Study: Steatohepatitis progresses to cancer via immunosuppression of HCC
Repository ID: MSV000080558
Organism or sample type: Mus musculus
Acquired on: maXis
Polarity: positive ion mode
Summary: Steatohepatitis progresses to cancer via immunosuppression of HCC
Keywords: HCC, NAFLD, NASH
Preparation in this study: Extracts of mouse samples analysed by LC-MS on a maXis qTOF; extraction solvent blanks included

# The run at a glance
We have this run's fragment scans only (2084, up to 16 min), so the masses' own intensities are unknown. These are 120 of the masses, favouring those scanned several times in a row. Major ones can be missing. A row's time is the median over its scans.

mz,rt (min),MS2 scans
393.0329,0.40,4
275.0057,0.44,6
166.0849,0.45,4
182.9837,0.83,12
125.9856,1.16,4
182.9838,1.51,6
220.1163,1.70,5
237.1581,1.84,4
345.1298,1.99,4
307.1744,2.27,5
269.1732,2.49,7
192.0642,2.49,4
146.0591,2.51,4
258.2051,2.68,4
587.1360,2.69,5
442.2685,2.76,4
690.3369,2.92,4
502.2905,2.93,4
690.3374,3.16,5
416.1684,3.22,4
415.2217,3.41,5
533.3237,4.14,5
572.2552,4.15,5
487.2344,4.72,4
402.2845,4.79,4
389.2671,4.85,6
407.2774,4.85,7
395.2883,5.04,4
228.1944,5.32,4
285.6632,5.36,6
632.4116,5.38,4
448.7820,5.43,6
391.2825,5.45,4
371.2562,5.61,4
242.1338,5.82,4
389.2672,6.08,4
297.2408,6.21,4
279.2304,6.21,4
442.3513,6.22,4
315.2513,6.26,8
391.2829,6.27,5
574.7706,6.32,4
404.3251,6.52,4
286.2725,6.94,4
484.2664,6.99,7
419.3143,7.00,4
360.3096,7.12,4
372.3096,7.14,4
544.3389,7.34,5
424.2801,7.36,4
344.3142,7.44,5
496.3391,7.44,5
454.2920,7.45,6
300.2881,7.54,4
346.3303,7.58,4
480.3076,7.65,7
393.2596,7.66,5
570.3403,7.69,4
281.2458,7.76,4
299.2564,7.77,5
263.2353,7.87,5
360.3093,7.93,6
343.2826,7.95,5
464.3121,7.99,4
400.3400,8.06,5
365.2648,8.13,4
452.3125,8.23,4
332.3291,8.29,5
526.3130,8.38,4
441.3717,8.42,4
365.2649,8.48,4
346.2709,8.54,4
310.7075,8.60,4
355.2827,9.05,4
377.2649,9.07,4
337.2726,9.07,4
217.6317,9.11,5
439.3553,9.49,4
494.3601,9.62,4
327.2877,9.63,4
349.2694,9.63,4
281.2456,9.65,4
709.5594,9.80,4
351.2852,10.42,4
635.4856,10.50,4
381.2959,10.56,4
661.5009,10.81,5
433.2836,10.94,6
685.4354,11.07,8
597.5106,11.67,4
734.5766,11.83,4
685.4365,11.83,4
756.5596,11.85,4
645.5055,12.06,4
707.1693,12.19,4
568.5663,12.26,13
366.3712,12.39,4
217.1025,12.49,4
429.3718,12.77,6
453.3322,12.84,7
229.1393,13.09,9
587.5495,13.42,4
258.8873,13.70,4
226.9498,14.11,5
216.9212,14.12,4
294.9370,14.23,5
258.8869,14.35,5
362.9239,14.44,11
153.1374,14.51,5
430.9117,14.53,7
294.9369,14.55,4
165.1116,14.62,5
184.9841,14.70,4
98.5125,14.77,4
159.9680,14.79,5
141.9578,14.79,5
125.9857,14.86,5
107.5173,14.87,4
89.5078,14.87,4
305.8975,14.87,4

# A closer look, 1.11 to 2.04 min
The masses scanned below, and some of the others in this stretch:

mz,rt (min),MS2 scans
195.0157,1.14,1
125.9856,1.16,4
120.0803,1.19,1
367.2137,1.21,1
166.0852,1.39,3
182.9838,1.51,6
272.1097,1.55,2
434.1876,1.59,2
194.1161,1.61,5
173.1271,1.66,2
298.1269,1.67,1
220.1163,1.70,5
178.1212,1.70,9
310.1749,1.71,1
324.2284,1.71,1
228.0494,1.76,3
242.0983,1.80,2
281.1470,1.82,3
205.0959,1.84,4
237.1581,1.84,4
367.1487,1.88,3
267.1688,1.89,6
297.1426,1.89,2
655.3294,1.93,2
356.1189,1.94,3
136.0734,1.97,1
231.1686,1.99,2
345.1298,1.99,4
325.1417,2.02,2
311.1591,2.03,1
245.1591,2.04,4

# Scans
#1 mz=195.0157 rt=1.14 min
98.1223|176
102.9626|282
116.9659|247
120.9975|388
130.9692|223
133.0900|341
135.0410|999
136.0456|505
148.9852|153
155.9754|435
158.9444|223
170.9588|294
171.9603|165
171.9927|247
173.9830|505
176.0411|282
Likely inorganic or metal-containing ion. A better scan would help confirm this. Confidence 0.77.

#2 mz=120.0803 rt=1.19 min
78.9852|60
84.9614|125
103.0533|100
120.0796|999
Composition C8H10N+; not identified further.

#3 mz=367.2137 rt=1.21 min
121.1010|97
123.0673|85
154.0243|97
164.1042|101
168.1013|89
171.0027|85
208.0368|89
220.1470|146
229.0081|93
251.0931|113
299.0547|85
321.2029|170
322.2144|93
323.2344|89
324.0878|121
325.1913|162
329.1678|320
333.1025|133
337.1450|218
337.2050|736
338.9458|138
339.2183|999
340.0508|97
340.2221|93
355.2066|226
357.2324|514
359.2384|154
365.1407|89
Losses from the precursor: CO to 339.2183, CH2O to 337.2050. Fragments with one fitting formula: 121.1010 C9H13+.

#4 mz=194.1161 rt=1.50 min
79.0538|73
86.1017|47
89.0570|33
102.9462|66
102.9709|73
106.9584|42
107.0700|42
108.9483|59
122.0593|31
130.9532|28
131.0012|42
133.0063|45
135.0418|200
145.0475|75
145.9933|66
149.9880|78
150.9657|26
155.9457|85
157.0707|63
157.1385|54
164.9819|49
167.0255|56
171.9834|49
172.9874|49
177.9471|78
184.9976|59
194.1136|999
Fragments with one fitting formula: 79.0538 C6H7+.

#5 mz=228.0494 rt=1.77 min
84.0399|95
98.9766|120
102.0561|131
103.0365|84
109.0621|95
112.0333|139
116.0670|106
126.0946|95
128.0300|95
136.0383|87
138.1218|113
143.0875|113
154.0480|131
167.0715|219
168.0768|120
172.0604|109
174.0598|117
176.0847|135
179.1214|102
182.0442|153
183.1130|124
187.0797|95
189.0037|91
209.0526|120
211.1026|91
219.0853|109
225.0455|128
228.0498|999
Tentative composition C9H10NO6+. Much of the strong signal is not assigned to this ion.

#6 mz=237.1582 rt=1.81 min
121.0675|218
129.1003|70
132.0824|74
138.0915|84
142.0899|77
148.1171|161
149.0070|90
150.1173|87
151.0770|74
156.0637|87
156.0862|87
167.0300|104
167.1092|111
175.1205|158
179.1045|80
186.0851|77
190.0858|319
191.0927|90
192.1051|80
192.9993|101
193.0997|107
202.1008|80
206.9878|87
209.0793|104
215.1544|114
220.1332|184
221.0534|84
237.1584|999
Composition C13H21N2O2+; not identified further. A better scan would help confirm this. Much of the strong signal is not assigned to this ion.

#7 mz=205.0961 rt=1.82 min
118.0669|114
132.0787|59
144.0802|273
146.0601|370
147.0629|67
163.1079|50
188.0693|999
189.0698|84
Likely Tryptophan, NC(Cc1c[nH]c2ccccc12)C(=O)O (C11H12N2O2, [M+H]+). Confidence 0.87. Class: Indoles and derivatives. A better scan would help confirm this.
Possible structures for C11H12N2O2 [M+H]+ (probability): 0.87 Tryptophan, NC(Cc1c[nH]c2ccccc12)C(=O)O; 0.13 other
Peaks: m/z 188.0693 C11H10NO2+ (NH3 lost); m/z 146.0601 C9H8NO+ (C2H5NO lost); m/z 144.0802 C10H10N+ (CH3NO2 lost)

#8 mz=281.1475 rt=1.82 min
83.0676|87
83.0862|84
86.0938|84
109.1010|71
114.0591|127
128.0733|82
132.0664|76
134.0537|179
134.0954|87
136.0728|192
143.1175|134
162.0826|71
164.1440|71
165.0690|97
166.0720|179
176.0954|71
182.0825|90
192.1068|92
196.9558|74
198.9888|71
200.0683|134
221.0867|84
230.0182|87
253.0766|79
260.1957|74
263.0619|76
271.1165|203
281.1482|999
Composition C14H21N2O4+; not identified further. A better scan would help confirm this.

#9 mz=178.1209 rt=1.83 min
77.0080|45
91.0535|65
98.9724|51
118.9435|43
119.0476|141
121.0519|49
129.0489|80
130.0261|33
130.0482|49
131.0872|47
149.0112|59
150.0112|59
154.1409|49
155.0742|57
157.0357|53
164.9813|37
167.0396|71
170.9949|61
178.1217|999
Tentative composition C11H16NO+. A better scan would help confirm this.

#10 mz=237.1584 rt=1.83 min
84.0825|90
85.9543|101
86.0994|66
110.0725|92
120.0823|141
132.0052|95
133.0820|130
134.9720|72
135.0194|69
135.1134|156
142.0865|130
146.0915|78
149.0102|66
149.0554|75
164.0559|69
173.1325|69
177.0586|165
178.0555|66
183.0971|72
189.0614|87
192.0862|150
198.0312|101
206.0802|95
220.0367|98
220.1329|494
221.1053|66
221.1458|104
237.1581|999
Tentative composition C13H21N2O2+.

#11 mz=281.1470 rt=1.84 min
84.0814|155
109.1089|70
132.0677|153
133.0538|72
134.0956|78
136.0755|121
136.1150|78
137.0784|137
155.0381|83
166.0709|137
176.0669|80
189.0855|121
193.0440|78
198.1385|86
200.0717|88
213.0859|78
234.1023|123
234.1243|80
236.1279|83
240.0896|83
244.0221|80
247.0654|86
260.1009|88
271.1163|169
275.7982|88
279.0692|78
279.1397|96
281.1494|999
Composition C14H21N2O4+; not identified further. A better scan would help confirm this.

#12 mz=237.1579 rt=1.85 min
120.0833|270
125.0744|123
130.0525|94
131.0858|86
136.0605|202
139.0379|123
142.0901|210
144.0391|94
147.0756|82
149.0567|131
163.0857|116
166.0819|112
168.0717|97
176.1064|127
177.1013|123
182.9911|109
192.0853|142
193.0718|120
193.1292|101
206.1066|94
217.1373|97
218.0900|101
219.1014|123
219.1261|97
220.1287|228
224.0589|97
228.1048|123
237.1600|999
Composition C13H21N2O2+; not identified further. A better scan would help confirm this.

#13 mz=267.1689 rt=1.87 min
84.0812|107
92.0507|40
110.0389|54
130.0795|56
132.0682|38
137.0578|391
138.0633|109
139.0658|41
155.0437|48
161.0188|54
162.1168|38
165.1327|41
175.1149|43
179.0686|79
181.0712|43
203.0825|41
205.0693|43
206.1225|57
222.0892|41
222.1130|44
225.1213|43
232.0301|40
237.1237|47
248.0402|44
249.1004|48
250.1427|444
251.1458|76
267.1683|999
Composition C14H23N2O3+; not identified further. A better scan would help confirm this.

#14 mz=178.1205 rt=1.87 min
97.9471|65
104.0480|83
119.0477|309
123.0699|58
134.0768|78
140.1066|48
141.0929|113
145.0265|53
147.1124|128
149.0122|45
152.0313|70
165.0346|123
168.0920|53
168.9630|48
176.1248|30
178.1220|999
Losses from the precursor: C3H9N to 119.0477.

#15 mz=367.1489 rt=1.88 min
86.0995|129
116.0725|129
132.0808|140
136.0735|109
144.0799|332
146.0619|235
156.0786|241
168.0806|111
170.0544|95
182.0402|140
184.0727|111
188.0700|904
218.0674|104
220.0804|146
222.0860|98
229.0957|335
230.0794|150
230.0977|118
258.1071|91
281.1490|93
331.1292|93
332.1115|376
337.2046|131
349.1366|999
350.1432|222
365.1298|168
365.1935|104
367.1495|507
Likely formula C17H22N2O7 ([M+H]+, ion C17H23N2O7+). Confidence 0.81.
Possible structures for C17H22N2O7 [M+H]+ (probability): 0.22 1-beta-D-Glucopyranosyl-L-tryptophan, NC(Cc1cn(C2OC(CO)C(O)C(O)C2O)c2ccccc12)C(=O)O; 0.04 O=C(O)C(Cc1c[nH]c2ccccc12)NCC(=O)C(O)C(O)C(O)CO; 0.74 other
Peaks: m/z 367.1495 C17H23N2O7+ (precursor); m/z 349.1366 C17H21N2O6+ (H2O lost); m/z 332.1115 C17H18NO6+ (H2O + NH3 lost); m/z 331.1292 C17H19N2O5+ (2 H2O lost); m/z 281.1490 C14H21N2O4+ (C3H2O3 lost); m/z 230.0794 C13H12NO3+; m/z 229.0957 C13H13N2O2+; m/z 220.0804 C8H14NO6+; m/z 218.0674 C11H10N2O3+•; m/z 188.0700 C11H10NO2+; m/z 168.0806 C12H10N+; m/z 144.0799 C10H10N+; m/z 132.0808 C9H10N+

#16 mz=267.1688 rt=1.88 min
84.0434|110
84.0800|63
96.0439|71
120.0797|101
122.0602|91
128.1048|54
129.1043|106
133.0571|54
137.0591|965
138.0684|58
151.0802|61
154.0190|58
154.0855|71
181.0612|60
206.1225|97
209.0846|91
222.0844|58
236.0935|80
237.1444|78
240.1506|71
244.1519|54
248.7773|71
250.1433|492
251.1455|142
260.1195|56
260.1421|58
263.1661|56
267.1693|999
Likely formula C14H22N2O3 ([M+H]+, ion C14H23N2O3+). Confidence 0.84.
Possible structures for C14H22N2O3 [M+H]+ (probability): 0.07 6-amino-N-[2-(3,4-dihydroxyphenyl)ethyl]hexanamide, NCCCCCC(=O)NCCc1ccc(O)c(O)c1; 0.03 COc1cc(CCC(=O)NCCCCN)ccc1O; 0.90 other
Peaks: m/z 267.1693 C14H23N2O3+ (precursor); m/z 250.1433 C14H20NO3+ (NH3 lost); m/z 181.0612 C8H9N2O3+ (C6H14 lost); m/z 154.0855 C8H12NO2+; m/z 137.0591 C8H9O2+; m/z 122.0602 C7H8NO+; m/z 120.0797 C8H10N+; m/z 96.0439 C5H6NO+; m/z 84.0800 C5H10N+; m/z 84.0434 C4H6NO+

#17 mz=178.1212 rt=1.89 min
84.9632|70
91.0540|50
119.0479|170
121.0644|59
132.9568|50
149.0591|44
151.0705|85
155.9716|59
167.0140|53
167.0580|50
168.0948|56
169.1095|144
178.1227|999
Tentative composition C11H16NO+.

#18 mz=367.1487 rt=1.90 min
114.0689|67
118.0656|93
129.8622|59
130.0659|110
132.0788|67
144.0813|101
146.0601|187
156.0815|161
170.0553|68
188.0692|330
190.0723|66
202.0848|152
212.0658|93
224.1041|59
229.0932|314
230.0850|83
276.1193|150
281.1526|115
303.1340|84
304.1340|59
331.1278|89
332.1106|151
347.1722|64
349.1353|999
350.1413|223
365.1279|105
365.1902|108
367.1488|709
Likely formula C17H22N2O7 ([M+H]+, ion C17H23N2O7+). Confidence 0.80.
Possible structures for C17H22N2O7 [M+H]+ (probability): 0.42 1-beta-D-Glucopyranosyl-L-tryptophan, NC(Cc1cn(C2OC(CO)C(O)C(O)C2O)c2ccccc12)C(=O)O; 0.58 other
Peaks: m/z 367.1488 C17H23N2O7+ (precursor); m/z 332.1106 C17H18NO6+ (H2O + NH3 lost); m/z 331.1278 C17H19N2O5+ (2 H2O lost); m/z 303.1340 C16H19N2O4+ (CH2O2 + H2O lost); m/z 229.0932 C10H15NO5+•; m/z 202.0848 C12H12NO2+; m/z 188.0692 C11H10NO2+; m/z 156.0815 C11H10N+; m/z 146.0601 C9H8NO+; m/z 144.0813 C10H10N+; m/z 130.0659 C9H8N+; m/z 118.0656 C8H8N+

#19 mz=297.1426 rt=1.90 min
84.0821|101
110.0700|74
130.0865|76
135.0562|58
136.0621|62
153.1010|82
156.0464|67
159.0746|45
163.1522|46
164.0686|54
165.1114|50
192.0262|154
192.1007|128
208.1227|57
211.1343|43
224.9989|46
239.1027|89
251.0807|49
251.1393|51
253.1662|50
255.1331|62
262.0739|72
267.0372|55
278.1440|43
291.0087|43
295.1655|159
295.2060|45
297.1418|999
Losses from the precursor: C2H2O to 255.1331, CH2O2 to 251.1393. Fragments with one fitting formula: 130.0865 C6H12NO2+.

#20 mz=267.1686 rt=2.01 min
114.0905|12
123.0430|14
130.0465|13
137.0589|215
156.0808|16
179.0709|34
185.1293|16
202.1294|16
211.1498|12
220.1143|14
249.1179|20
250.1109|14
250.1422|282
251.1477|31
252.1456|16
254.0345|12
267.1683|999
[M+H]+ of C14H22N2O3; best candidate, uncertain: COc1cc(CCC(=O)NCCCCN)ccc1O. Confidence 0.64.
Possible structures for C14H22N2O3 [M+H]+ (probability): 0.64 COc1cc(CCC(=O)NCCCCN)ccc1O; 0.36 other
Peaks: m/z 267.1683 C14H23N2O3+ (precursor); m/z 250.1422 C14H20NO3+ (NH3 lost); m/z 185.1293 C9H17N2O2+ (C5H6O lost); m/z 179.0709 C10H11O3+ (C4H12N2 lost); m/z 156.0808 C11H10N+; m/z 137.0589 C8H9O2+; m/z 123.0430 C7H7O2+; m/z 114.0905 C6H12NO+

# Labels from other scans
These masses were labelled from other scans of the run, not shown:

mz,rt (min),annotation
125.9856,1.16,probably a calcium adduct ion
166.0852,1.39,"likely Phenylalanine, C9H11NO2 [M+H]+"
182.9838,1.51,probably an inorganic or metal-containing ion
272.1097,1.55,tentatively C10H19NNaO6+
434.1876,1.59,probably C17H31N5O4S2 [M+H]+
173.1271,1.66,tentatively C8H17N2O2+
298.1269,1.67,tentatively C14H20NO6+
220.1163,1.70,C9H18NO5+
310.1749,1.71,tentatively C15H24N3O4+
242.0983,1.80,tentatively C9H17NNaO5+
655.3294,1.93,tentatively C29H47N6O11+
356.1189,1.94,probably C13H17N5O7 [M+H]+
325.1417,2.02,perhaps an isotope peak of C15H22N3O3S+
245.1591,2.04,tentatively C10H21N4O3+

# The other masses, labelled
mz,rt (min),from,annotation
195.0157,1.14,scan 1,probably an inorganic or metal-containing ion
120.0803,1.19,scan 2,probably C8H10N+
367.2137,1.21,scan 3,no label
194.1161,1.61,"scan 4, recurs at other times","no label (perhaps background, or a peak's tail)"
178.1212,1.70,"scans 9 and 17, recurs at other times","tentatively C11H16NO+ (perhaps background, or a peak's tail)"
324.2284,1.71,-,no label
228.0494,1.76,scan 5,tentatively C9H10NO6+ (the spectrum may be mixed)
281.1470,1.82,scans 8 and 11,probably C14H21N2O4+
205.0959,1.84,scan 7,"likely Tryptophan, C11H12N2O2 [M+H]+"
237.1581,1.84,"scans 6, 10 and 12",probably C13H21N2O2+ (the spectrum may be mixed)
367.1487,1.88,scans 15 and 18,probably C17H22N2O7 [M+H]+
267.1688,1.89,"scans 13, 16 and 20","tentatively COc1cc(CCC(=O)NCCCCN)ccc1O, C14H22N2O3 [M+H]+"
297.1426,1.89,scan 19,no label
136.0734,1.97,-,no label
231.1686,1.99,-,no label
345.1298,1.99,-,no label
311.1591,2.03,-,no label